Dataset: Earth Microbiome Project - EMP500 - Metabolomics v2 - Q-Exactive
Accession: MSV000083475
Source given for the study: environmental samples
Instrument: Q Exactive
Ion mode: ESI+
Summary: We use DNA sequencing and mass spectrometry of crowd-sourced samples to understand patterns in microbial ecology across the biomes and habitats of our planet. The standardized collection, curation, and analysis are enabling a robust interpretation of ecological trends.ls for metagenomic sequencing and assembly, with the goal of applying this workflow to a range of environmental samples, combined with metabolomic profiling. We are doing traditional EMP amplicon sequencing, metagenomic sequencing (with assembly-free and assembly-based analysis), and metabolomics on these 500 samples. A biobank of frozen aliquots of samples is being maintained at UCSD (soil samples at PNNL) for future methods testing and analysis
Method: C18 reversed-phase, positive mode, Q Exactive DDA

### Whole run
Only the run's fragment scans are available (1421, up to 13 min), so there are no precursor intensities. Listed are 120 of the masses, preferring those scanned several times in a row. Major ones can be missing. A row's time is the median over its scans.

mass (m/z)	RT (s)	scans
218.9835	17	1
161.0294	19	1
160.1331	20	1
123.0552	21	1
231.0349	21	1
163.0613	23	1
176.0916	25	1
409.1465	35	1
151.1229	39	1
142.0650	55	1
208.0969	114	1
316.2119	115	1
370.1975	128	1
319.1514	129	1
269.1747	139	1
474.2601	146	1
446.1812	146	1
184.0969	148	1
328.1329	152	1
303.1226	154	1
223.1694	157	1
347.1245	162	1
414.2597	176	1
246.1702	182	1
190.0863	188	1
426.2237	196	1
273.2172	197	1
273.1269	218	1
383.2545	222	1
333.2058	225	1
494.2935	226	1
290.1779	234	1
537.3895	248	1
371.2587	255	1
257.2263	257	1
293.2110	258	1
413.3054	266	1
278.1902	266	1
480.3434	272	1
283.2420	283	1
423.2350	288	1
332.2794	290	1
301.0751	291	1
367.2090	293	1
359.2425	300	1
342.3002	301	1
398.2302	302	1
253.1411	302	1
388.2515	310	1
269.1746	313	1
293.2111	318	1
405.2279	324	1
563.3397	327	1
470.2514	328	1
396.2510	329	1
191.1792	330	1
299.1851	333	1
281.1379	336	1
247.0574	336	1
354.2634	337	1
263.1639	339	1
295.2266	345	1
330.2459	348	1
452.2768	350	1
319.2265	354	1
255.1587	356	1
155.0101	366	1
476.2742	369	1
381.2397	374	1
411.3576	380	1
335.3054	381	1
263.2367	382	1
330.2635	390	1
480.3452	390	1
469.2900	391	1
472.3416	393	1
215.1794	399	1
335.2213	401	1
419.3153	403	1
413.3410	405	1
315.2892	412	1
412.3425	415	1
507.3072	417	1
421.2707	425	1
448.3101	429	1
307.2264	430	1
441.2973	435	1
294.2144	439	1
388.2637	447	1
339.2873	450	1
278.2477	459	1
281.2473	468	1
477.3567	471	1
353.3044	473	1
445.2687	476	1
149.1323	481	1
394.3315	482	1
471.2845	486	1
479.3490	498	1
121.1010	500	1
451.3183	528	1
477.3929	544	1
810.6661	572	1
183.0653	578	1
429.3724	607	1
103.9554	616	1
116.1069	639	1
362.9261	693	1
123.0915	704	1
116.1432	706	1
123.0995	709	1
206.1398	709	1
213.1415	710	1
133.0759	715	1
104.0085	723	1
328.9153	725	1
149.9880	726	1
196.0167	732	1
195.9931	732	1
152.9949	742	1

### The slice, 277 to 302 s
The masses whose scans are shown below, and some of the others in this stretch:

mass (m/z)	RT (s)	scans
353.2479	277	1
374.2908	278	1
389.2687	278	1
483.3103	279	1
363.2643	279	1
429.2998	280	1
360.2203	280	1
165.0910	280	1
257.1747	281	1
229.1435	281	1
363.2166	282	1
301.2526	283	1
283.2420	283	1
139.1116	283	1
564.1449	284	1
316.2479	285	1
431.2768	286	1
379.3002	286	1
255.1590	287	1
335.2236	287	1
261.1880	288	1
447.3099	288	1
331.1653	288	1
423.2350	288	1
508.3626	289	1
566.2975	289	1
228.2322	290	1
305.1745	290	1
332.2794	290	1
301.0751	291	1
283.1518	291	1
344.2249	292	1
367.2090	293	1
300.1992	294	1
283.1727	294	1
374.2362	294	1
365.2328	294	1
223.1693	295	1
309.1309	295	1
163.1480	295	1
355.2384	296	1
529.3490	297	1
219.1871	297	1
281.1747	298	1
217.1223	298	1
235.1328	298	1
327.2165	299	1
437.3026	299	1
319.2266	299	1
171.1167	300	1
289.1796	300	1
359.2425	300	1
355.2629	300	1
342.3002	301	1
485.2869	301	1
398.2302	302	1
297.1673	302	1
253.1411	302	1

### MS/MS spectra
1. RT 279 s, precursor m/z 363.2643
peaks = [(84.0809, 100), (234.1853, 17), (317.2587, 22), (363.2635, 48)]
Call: Ion formula C21H35N2O3+; adduct and structure open.
Peaks:
- 363.2635 C21H35N2O3+ (precursor)
- 317.2587 C20H33N2O+ (CH2O2 lost)
- 234.1853 C15H24NO+
- 84.0809 C5H10N+

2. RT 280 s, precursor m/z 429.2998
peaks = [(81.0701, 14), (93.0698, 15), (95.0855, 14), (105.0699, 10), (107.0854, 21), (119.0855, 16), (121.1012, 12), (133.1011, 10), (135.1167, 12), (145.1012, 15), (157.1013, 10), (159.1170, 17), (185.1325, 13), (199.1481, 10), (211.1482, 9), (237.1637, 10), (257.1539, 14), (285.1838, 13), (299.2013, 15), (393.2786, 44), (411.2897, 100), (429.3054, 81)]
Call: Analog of Digitoxigenin (CC12CCC(O)CC1CCC1C2CCC2(C)C(C3=CC(=O)OC3)CCC12O); mass difference +54.0470, +C4H6. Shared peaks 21, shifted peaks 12. Formula C27H40O4, [M+H]+. The link is tentative.
Peaks:
- 411.2897 C27H39O3+ (H2O lost)
- 393.2786 C27H37O2+ (2 H2O lost)
- 299.2013 C20H27O2+
- 285.1838 C19H25O2+
- 257.1539 C17H21O2+
- 237.1637 C18H21+
- 211.1482 C16H19+
- 199.1481 C15H19+
- 185.1325 C14H17+
- 159.1170 C12H15+
- 157.1013 C12H13+
- 145.1012 C11H13+
- 135.1167 C10H15+
- 133.1011 C10H13+
- 121.1012 C9H13+
- 119.0855 C9H11+
- 107.0854 C8H11+
- 105.0699 C8H9+
- 95.0855 C7H11+
- 93.0698 C7H9+
- 81.0701 C6H9+

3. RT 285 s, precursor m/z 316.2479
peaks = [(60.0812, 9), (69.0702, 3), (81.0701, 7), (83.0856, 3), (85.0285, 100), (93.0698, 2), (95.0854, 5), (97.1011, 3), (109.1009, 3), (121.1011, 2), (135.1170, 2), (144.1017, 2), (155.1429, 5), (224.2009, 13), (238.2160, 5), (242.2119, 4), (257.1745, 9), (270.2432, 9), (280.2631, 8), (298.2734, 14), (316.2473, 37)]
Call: acylcarnitine; CAR 10:0; C17H33NO4; [M+H]+.
Peaks:
- 316.2473 C17H34NO4+ (precursor)
- 270.2432 C16H32NO2+ (CH2O2 lost)
- 257.1745 C14H25O4+ (C3H9N lost)
- 242.2119 C14H28NO2+ (C3H6O2 lost)
- 238.2160 C15H28NO+ (C2H6O3 lost)
- 224.2009 C14H26NO+ (C3H8O3 lost)
- 155.1429 C10H19O+
- 95.0854 C7H11+
- 85.0285 C4H5O2+
- 81.0701 C6H9+
- 60.0812 C3H10N+

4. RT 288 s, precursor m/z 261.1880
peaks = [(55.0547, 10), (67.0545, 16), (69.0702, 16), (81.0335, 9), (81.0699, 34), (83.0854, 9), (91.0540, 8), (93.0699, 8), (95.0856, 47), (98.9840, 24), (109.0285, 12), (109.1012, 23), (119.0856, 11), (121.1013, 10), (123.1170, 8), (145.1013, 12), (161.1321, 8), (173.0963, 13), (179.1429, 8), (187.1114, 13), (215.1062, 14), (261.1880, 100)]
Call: Low-mass fragments fit 83.0854 C6H11+, 69.0702 C5H9+, 55.0547 C4H7+.

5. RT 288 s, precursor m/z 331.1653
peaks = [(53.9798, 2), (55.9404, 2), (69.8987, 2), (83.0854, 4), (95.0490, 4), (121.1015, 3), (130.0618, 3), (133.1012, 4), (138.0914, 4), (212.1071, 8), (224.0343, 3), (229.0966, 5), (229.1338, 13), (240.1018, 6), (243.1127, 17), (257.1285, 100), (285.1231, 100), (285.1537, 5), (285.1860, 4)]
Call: Ion C18H23N2O4+, likely [M+H]+ of C18H22N2O4; structure open.
Peaks:
- 285.1231 C16H17N2O3+ (C2H6O lost)
- 257.1285 C15H17N2O2+ (C3H6O2 lost)
- 243.1127 C14H15N2O2+ (C4H8O2 lost)
- 240.1018 C15H14NO2+ (C3H9NO2 lost)
- 229.1338 C14H17N2O+
- 229.0966 C13H13N2O2+
- 212.1071 C14H14NO+

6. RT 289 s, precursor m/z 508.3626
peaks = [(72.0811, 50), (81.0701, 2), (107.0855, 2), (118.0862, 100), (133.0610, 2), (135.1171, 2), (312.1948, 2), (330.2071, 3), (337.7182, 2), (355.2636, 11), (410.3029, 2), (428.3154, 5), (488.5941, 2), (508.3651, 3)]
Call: Ion C29H50NO6+, likely [M+H]+ of C29H49NO6; structure open. Class: Steroids and steroid derivatives.
Peaks:
- 508.3651 C29H50NO6+ (precursor)
- 428.3154 C27H42NO3+
- 118.0862 C5H12NO2+
- 72.0811 C4H10N+
Ranked candidates for C29H49NO6 [M+H]+:
- 0.14 CC(C)C(NC1CCC2(C)C(C1)CC(O)C1C2CC(O)C2(C)C(C(C)CCC(=O)O)CCC12)C(=O)O (in silico)
- 0.86 something else

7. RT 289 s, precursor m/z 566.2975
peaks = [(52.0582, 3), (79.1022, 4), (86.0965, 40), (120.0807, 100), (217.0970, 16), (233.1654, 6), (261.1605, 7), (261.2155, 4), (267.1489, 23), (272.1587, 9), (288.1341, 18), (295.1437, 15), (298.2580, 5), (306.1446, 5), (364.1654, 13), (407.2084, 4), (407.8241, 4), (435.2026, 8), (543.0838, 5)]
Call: Best ion formula, uncertain: C30H40N5O6+.
Peaks:
- 435.2026 C24H27N4O4+
- 407.2084 C23H27N4O3+
- 364.1654 C21H22N3O3+
- 306.1446 C15H20N3O4+
- 295.1437 C18H19N2O2+
- 288.1341 C15H18N3O3+
- 267.1489 C17H19N2O+
- 261.1605 C15H21N2O2+
- 233.1654 C14H21N2O+
- 217.0970 C12H13N2O2+
- 120.0807 C8H10N+
- 86.0965 C5H12N+

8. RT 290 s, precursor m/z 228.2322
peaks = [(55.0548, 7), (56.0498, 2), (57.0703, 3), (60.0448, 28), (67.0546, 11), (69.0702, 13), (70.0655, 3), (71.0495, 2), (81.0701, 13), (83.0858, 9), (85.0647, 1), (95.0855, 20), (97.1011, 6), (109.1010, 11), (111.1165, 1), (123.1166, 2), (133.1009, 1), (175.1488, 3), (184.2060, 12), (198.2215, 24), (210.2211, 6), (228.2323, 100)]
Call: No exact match. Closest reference: a known compound, CCCCCCCCCCCCCC(=O)CN ([M+H]+ 242.2478), shifted by -14.0157 (-CH2). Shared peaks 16, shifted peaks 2. Formula C14H29NO, [M+H]+. Most simply one CH2 fewer (demethylated form or lower homolog), position undetermined. The formula is firmer than the structure.
Peaks:
- 228.2323 C14H30NO+ (precursor)
- 210.2211 C14H28N+ (H2O lost)
- 198.2215 C13H28N+ (CH2O lost)
- 123.1166 C9H15+
- 111.1165 C8H15+
- 109.1010 C8H13+
- 97.1011 C7H13+
- 95.0855 C7H11+
- 83.0858 C6H11+
- 81.0701 C6H9+
- 71.0495 C4H7O+
- 70.0655 C4H8N+
- 69.0702 C5H9+
- 67.0546 C5H7+
- 60.0448 C2H6NO+
- 57.0703 C4H9+
- 56.0498 C3H6N+
- 55.0548 C4H7+

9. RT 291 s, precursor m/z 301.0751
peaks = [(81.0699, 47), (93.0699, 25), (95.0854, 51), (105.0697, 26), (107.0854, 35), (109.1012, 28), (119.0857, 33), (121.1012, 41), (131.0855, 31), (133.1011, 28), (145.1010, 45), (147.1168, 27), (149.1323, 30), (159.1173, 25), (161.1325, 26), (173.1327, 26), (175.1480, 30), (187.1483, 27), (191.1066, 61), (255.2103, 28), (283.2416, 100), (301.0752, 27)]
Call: Best ion formula, uncertain: C18H15NaOP+. This ion alone may not settle the call.

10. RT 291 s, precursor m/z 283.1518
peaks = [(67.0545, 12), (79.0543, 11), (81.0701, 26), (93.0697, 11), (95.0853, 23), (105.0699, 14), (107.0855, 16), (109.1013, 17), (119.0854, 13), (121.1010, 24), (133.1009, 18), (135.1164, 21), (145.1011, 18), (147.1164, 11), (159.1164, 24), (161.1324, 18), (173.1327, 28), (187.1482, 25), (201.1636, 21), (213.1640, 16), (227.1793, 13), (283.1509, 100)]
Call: Tentative formulas, best first: C19H23S+, score 0.15. Low-mass fragments fit 173.1327 C13H17+, 159.1164 C12H15+, 147.1164 C11H15+, 145.1011 C11H13+, 135.1164 C10H15+, 133.1009 C10H13+, 121.1010 C9H13+, 119.0854 C9H11+, 109.1013 C8H13+, 107.0855 C8H11+, 105.0699 C8H9+, 95.0853 C7H11+, 93.0697 C7H9+, 81.0701 C6H9+, 79.0543 C6H7+, 67.0545 C5H7+.

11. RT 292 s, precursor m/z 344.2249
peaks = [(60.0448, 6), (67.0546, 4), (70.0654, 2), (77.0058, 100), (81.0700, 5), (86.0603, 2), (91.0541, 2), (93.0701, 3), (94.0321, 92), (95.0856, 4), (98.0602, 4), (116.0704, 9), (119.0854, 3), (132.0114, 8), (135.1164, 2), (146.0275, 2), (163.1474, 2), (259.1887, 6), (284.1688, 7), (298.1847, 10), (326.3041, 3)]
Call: Ion formula C18H34NO3S+; adduct and structure open.
Peaks:
- 132.0114 C4H6NO2S+
- 116.0704 C5H10NO2+
- 94.0321 C2H8NOS+
- 81.0700 C6H9+
- 77.0058 C2H5OS+
- 60.0448 C2H6NO+

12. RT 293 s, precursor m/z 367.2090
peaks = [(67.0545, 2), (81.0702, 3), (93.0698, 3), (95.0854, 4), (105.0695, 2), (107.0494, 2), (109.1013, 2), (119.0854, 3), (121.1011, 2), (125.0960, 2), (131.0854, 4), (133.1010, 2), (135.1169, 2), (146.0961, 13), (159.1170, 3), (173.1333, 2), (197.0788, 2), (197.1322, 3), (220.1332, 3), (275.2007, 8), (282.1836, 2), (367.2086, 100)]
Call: Low-mass fragments fit 159.1170 C12H15+, 146.0961 C10H12N+, 135.1169 C10H15+, 133.1010 C10H13+, 131.0854 C10H11+, 125.0960 C8H13O+, 121.1011 C9H13+, 119.0854 C9H11+, 109.1013 C8H13+, 107.0494 C7H7O+, 105.0695 C8H9+, 95.0854 C7H11+, 93.0698 C7H9+, 81.0702 C6H9+, 67.0545 C5H7+.

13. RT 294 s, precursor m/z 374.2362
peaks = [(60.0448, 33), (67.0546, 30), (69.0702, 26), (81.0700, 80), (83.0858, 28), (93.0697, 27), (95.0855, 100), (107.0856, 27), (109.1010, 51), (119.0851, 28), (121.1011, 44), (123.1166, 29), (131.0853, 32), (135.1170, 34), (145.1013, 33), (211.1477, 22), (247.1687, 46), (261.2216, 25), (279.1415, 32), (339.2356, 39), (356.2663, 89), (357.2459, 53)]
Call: Low-mass fragments fit 145.1013 C11H13+, 135.1170 C10H15+, 131.0853 C10H11+, 123.1166 C9H15+, 121.1011 C9H13+, 119.0851 C9H11+, 109.1010 C8H13+, 107.0856 C8H11+, 95.0855 C7H11+, 93.0697 C7H9+, 83.0858 C6H11+, 81.0700 C6H9+, 69.0702 C5H9+, 67.0546 C5H7+, 60.0448 C2H6NO+.

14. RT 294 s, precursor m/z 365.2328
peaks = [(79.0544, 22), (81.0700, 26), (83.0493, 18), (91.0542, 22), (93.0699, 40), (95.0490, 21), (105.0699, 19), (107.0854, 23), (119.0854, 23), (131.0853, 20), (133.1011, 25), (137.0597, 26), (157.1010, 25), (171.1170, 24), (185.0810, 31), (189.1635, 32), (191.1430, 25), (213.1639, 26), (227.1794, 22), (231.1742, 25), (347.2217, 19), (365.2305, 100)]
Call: Best ion formula, uncertain: C21H33O5+. This scan alone may not settle the call.
Peaks:
- 365.2305 C21H33O5+ (precursor)
- 347.2217 C21H31O4+ (H2O lost)
- 231.1742 C16H23O+
- 227.1794 C17H23+
- 213.1639 C16H21+
- 191.1430 C13H19O+
- 189.1635 C14H21+
- 185.0810 C9H13O4+
- 171.1170 C13H15+
- 157.1010 C12H13+
- 137.0597 C8H9O2+
- 133.1011 C10H13+
- 131.0853 C10H11+
- 119.0854 C9H11+
- 107.0854 C8H11+
- 105.0699 C8H9+
- 95.0490 C6H7O+
- 93.0699 C7H9+
- 91.0542 C7H7+
- 83.0493 C5H7O+
- 81.0700 C6H9+
- 79.0544 C6H7+

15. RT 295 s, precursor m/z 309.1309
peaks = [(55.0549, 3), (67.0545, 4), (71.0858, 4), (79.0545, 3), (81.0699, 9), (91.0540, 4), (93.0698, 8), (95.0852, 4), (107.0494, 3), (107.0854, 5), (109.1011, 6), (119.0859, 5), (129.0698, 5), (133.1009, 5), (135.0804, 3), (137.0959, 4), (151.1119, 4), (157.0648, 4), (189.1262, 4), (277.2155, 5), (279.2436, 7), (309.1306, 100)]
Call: Best ion formula, uncertain: C14H22NaO6+. This scan alone may not settle the call.
Peaks:
- 309.1306 C14H22NaO6+ (precursor)
- 157.0648 C11H9O+
- 151.1119 C10H15O+
- 137.0959 C9H13O+
- 135.0804 C9H11O+
- 133.1009 C10H13+
- 129.0698 C10H9+
- 119.0859 C9H11+
- 109.1011 C8H13+
- 107.0854 C8H11+
- 107.0494 C7H7O+
- 95.0852 C7H11+
- 93.0698 C7H9+
- 91.0540 C7H7+
- 81.0699 C6H9+
- 79.0545 C6H7+
- 71.0858 C5H11+
- 67.0545 C5H7+
- 55.0549 C4H7+

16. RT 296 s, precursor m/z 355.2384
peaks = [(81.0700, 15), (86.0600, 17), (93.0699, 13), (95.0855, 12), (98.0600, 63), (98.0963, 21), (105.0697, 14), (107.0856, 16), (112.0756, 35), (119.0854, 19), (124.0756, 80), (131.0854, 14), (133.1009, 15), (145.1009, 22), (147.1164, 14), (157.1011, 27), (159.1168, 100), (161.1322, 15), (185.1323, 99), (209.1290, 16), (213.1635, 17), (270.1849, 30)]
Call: Best ion formula, uncertain: C22H31N2O2+. This scan alone may not settle the call.
Peaks:
- 270.1849 C18H24NO+ (C4H7NO lost)
- 213.1635 C16H21+
- 209.1290 C11H17N2O2+
- 185.1323 C14H17+
- 161.1322 C12H17+
- 159.1168 C12H15+
- 157.1011 C12H13+
- 147.1164 C11H15+
- 145.1009 C11H13+
- 133.1009 C10H13+
- 131.0854 C10H11+
- 124.0756 C7H10NO+
- 119.0854 C9H11+
- 112.0756 C6H10NO+
- 107.0856 C8H11+
- 105.0697 C8H9+
- 98.0963 C6H12N+
- 98.0600 C5H8NO+
- 95.0855 C7H11+
- 93.0699 C7H9+
- 86.0600 C4H8NO+
- 81.0700 C6H9+

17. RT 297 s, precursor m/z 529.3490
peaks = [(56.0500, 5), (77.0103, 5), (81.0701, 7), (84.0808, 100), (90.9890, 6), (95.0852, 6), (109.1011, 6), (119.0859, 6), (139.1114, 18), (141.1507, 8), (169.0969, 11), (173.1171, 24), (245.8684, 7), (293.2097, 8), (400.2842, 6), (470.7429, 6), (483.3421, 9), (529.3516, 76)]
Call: Tentative formulas, best first: C27H49N2O8+, score 0.44. Low-mass fragments fit 173.1171 C9H17O3+, 169.0969 C8H13N2O2+, 139.1114 C9H15O+, 119.0859 C9H11+, 109.1011 C8H13+, 95.0852 C7H11+, 84.0808 C5H10N+, 81.0701 C6H9+. Often a marker: 84.0808 (lysine or pipecolate immonium); isomers are possible.

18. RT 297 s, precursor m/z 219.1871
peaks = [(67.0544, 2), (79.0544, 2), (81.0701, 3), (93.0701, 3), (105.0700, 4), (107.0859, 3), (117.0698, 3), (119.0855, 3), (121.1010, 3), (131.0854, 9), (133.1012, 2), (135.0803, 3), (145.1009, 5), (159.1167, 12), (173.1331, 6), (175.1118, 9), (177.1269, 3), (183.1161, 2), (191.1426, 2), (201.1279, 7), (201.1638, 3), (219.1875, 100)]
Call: Low-mass fragments fit 159.1167 C12H15+, 145.1009 C11H13+, 133.1012 C10H13+, 131.0854 C10H11+, 121.1010 C9H13+, 119.0855 C9H11+, 117.0698 C9H9+, 107.0859 C8H11+, 105.0700 C8H9+, 93.0701 C7H9+, 81.0701 C6H9+, 79.0544 C6H7+, 67.0544 C5H7+.

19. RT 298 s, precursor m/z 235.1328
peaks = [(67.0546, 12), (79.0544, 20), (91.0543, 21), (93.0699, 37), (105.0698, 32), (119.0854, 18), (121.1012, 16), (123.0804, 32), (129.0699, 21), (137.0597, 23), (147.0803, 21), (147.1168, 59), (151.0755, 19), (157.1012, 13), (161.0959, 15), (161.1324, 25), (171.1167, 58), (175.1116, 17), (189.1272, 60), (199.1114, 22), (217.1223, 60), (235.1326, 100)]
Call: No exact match. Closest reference: Terrecyclic Acid, C=C1C(=O)CC2C3CCC(C(=O)O)C12CC3(C)C ([M+H]+ 249.1485), shifted by -14.0157 (-CH2). 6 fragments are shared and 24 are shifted. Ion C14H19O3+, neutral C14H18O3. Probably one CH2 fewer (demethylated form or lower homolog); the site is not known. The formula is firmer than the structure.
Peaks:
- 235.1326 C14H19O3+ (precursor)
- 217.1223 C14H17O2+ (H2O lost)
- 199.1114 C14H15O+ (2 H2O lost)
- 189.1272 C13H17O+ (CH2O2 lost)
- 175.1116 C12H15O+ (C2H4O2 lost)
- 171.1167 C13H15+ (CH2O2 + H2O lost)
- 161.1324 C12H17+ (C2H2O3 lost)
- 161.0959 C11H13O+ (C3H6O2 lost)
- 157.1012 C12H13+ (C2H6O3 lost)
- 151.0755 C9H11O2+ (C5H8O lost)
- 147.1168 C11H15+ (C3H4O3 lost)
- 147.0803 C10H11O+ (C4H8O2 lost)
- 137.0597 C8H9O2+ (C6H10O lost)
- 129.0699 C10H9+
- 123.0804 C8H11O+
- 121.1012 C9H13+
- 119.0854 C9H11+
- 105.0698 C8H9+
- 93.0699 C7H9+
- 91.0543 C7H7+
- 79.0544 C6H7+

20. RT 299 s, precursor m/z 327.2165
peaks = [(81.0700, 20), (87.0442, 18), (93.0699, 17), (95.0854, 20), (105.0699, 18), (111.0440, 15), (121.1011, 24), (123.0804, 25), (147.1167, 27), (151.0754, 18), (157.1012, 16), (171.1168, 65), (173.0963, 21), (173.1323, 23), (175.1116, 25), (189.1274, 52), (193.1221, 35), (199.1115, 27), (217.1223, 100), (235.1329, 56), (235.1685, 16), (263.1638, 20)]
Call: Ion formula C18H31O5+; adduct and structure open. This scan alone may not settle the call.
Peaks:
- 263.1638 C16H23O3+
- 235.1685 C15H23O2+ (C3H8O3 lost)
- 193.1221 C12H17O2+
- 175.1116 C12H15O+
- 173.1323 C13H17+
- 173.0963 C12H13O+
- 171.1168 C13H15+
- 157.1012 C12H13+
- 151.0754 C9H11O2+
- 147.1167 C11H15+
- 123.0804 C8H11O+
- 121.1011 C9H13+
- 111.0440 C6H7O2+
- 105.0699 C8H9+
- 95.0854 C7H11+
- 93.0699 C7H9+
- 87.0442 C4H7O2+
- 81.0700 C6H9+

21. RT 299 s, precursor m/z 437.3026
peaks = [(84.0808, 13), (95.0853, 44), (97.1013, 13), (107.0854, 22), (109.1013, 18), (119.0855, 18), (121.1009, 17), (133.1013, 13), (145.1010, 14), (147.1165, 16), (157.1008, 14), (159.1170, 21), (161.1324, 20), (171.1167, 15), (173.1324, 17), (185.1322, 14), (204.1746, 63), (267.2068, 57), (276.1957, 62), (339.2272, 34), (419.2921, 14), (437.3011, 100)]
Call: Neutral losses: H2O to 419.2921. Low-mass fragments fit 173.1324 C13H17+, 171.1167 C13H15+, 161.1324 C12H17+, 159.1170 C12H15+, 157.1008 C12H13+, 147.1165 C11H15+, 145.1010 C11H13+, 133.1013 C10H13+, 121.1009 C9H13+, 119.0855 C9H11+, 109.1013 C8H13+, 107.0854 C8H11+, 97.1013 C7H13+, 95.0853 C7H11+, 84.0808 C5H10N+. Often a marker: 84.0808 (lysine or pipecolate immonium); isomers are possible.

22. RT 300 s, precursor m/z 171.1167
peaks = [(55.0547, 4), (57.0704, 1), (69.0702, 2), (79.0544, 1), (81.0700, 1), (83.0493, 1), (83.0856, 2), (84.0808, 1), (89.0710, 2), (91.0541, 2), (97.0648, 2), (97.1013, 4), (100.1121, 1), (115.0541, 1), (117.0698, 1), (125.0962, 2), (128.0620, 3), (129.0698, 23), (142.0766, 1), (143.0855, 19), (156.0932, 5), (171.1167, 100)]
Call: Ion formula C13H15+; adduct and structure open.
Peaks:
- 171.1167 C13H15+ (precursor)
- 156.0932 C12H12+•
- 143.0855 C11H11+ (C2H4 lost)
- 129.0698 C10H9+ (C3H6 lost)
- 128.0620 C10H8+•
- 117.0698 C9H9+ (C4H6 lost)
- 115.0541 C9H7+ (C4H8 lost)
- 91.0541 C7H7+ (C6H8 lost)
- 83.0856 C6H11+ (C7H4 lost)
- 81.0700 C6H9+ (C7H6 lost)
- 79.0544 C6H7+ (C7H8 lost)
- 69.0702 C5H9+
- 57.0704 C4H9+
- 55.0547 C4H7+

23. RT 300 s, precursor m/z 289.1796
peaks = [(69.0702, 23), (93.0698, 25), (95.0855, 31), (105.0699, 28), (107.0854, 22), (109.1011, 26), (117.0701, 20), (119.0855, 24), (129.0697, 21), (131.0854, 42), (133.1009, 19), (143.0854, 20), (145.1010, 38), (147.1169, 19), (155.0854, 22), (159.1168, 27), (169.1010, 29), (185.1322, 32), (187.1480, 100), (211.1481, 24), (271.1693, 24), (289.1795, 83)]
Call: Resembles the [M+H-2H2O]+ spectrum of cholic acid (CC(CCC(=O)O)C1CCC2C3C(O)CC4CC(O)CCC4(C)C3CC(O)C12C, m/z 373.2737); the precursor differs by -C6H12. (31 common, 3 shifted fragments) Ion formula C18H25O3+. The formula is firmer than the structure.
Peaks:
- 289.1795 C18H25O3+ (precursor)
- 211.1481 C16H19+ (C2H6O3 lost)
- 187.1480 C14H19+
- 185.1322 C14H17+
- 169.1010 C13H13+
- 159.1168 C12H15+
- 155.0854 C12H11+
- 147.1169 C11H15+
- 145.1010 C11H13+
- 143.0854 C11H11+
- 133.1009 C10H13+
- 131.0854 C10H11+
- 129.0697 C10H9+
- 119.0855 C9H11+
- 117.0701 C9H9+
- 109.1011 C8H13+
- 107.0854 C8H11+
- 105.0699 C8H9+
- 95.0855 C7H11+
- 93.0698 C7H9+
- 69.0702 C5H9+

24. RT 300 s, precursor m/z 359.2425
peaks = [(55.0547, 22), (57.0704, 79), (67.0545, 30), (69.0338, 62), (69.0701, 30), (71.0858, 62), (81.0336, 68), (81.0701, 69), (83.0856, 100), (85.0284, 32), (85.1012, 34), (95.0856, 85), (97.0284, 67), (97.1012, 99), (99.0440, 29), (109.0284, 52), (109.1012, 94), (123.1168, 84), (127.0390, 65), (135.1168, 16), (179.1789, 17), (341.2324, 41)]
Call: Best ion formula, uncertain: C19H35O6+.
Peaks:
- 341.2324 C19H33O5+ (H2O lost)
- 179.1789 C13H23+
- 135.1168 C10H15+
- 127.0390 C6H7O3+
- 123.1168 C9H15+
- 109.1012 C8H13+
- 109.0284 C6H5O2+
- 99.0440 C5H7O2+
- 97.1012 C7H13+
- 97.0284 C5H5O2+
- 95.0856 C7H11+
- 85.1012 C6H13+
- 85.0284 C4H5O2+
- 83.0856 C6H11+
- 81.0701 C6H9+
- 81.0336 C5H5O+
- 71.0858 C5H11+
- 69.0701 C5H9+
- 69.0338 C4H5O+
- 67.0545 C5H7+
- 57.0704 C4H9+
- 55.0547 C4H7+
Ranked candidates for C19H36O7 [M+H-H2O]+:
- 0.12 CCCCCCCCCCCCC(=O)OCC1OC(O)C(O)C(O)C1O (in silico)
- 0.07 CCCCCCCCCCCC(=O)OCC1OC(OC)C(O)C(O)C1O
- 0.05 CCCCCCCCCCCCC(=O)OC1C(O)C(O)C(O)C(O)C1O (in silico)
- 0.76 something else

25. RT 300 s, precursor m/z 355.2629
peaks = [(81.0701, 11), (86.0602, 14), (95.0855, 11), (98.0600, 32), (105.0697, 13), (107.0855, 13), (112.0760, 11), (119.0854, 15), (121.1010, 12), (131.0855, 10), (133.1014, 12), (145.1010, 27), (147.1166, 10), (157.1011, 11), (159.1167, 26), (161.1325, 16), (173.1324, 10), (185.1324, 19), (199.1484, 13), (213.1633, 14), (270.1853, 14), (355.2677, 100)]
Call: Low-mass fragments fit 173.1324 C13H17+, 161.1325 C12H17+, 159.1167 C12H15+, 157.1011 C12H13+, 147.1166 C11H15+, 145.1010 C11H13+, 133.1014 C10H13+, 131.0855 C10H11+, 121.1010 C9H13+, 119.0854 C9H11+, 112.0760 C6H10NO+, 107.0855 C8H11+, 105.0697 C8H9+, 98.0600 C5H8NO+, 95.0855 C7H11+, 86.0602 C4H8NO+, 81.0701 C6H9+.

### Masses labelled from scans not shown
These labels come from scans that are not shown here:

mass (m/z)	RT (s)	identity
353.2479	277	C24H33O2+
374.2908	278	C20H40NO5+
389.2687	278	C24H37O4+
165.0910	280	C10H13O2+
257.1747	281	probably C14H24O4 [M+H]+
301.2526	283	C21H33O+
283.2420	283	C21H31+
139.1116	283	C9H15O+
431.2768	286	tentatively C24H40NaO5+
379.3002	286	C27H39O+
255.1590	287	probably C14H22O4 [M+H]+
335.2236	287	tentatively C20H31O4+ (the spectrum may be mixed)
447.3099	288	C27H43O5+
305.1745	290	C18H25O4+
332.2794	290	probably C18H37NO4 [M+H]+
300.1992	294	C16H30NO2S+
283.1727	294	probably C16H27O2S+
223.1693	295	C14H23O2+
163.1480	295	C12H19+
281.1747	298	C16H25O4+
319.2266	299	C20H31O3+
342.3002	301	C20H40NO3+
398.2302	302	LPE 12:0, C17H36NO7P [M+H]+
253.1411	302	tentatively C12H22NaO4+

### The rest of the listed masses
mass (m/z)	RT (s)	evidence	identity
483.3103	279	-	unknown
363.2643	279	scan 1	C21H35N2O3+
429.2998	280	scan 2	probably C27H40O4 [M+H]+
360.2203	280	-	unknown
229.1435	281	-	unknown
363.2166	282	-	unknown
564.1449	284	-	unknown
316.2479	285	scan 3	CAR 10:0, C17H33NO4 [M+H]+
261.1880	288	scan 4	unknown
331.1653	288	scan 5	probably C18H22N2O4 [M+H]+
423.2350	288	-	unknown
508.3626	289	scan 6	probably C29H49NO6 [M+H]+
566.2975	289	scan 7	tentatively C30H40N5O6+
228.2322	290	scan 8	probably C14H29NO [M+H]+
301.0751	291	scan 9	tentatively C18H15NaOP+
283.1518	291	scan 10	unknown
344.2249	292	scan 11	C18H34NO3S+
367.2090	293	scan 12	unknown
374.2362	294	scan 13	unknown
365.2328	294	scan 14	tentatively C21H33O5+
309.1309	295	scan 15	tentatively C14H22NaO6+
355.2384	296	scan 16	tentatively C22H31N2O2+
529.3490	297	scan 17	unknown
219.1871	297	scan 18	unknown
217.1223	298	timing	probably [M+H-H2O]+ of the molecule that gives 235.1328 (C14H18O3)
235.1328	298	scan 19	probably C14H18O3 [M+H]+
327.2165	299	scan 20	probably C18H31O5+
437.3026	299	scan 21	unknown
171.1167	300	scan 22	C13H15+
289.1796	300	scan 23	C18H25O3+
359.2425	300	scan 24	tentatively C19H35O6+
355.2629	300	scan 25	unknown
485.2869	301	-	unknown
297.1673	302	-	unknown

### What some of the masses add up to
- At 298 s, 2 masses probably come from one molecule, C14H18O3: 235.1328 [M+H]+ and 217.1223 [M+H-H2O]+.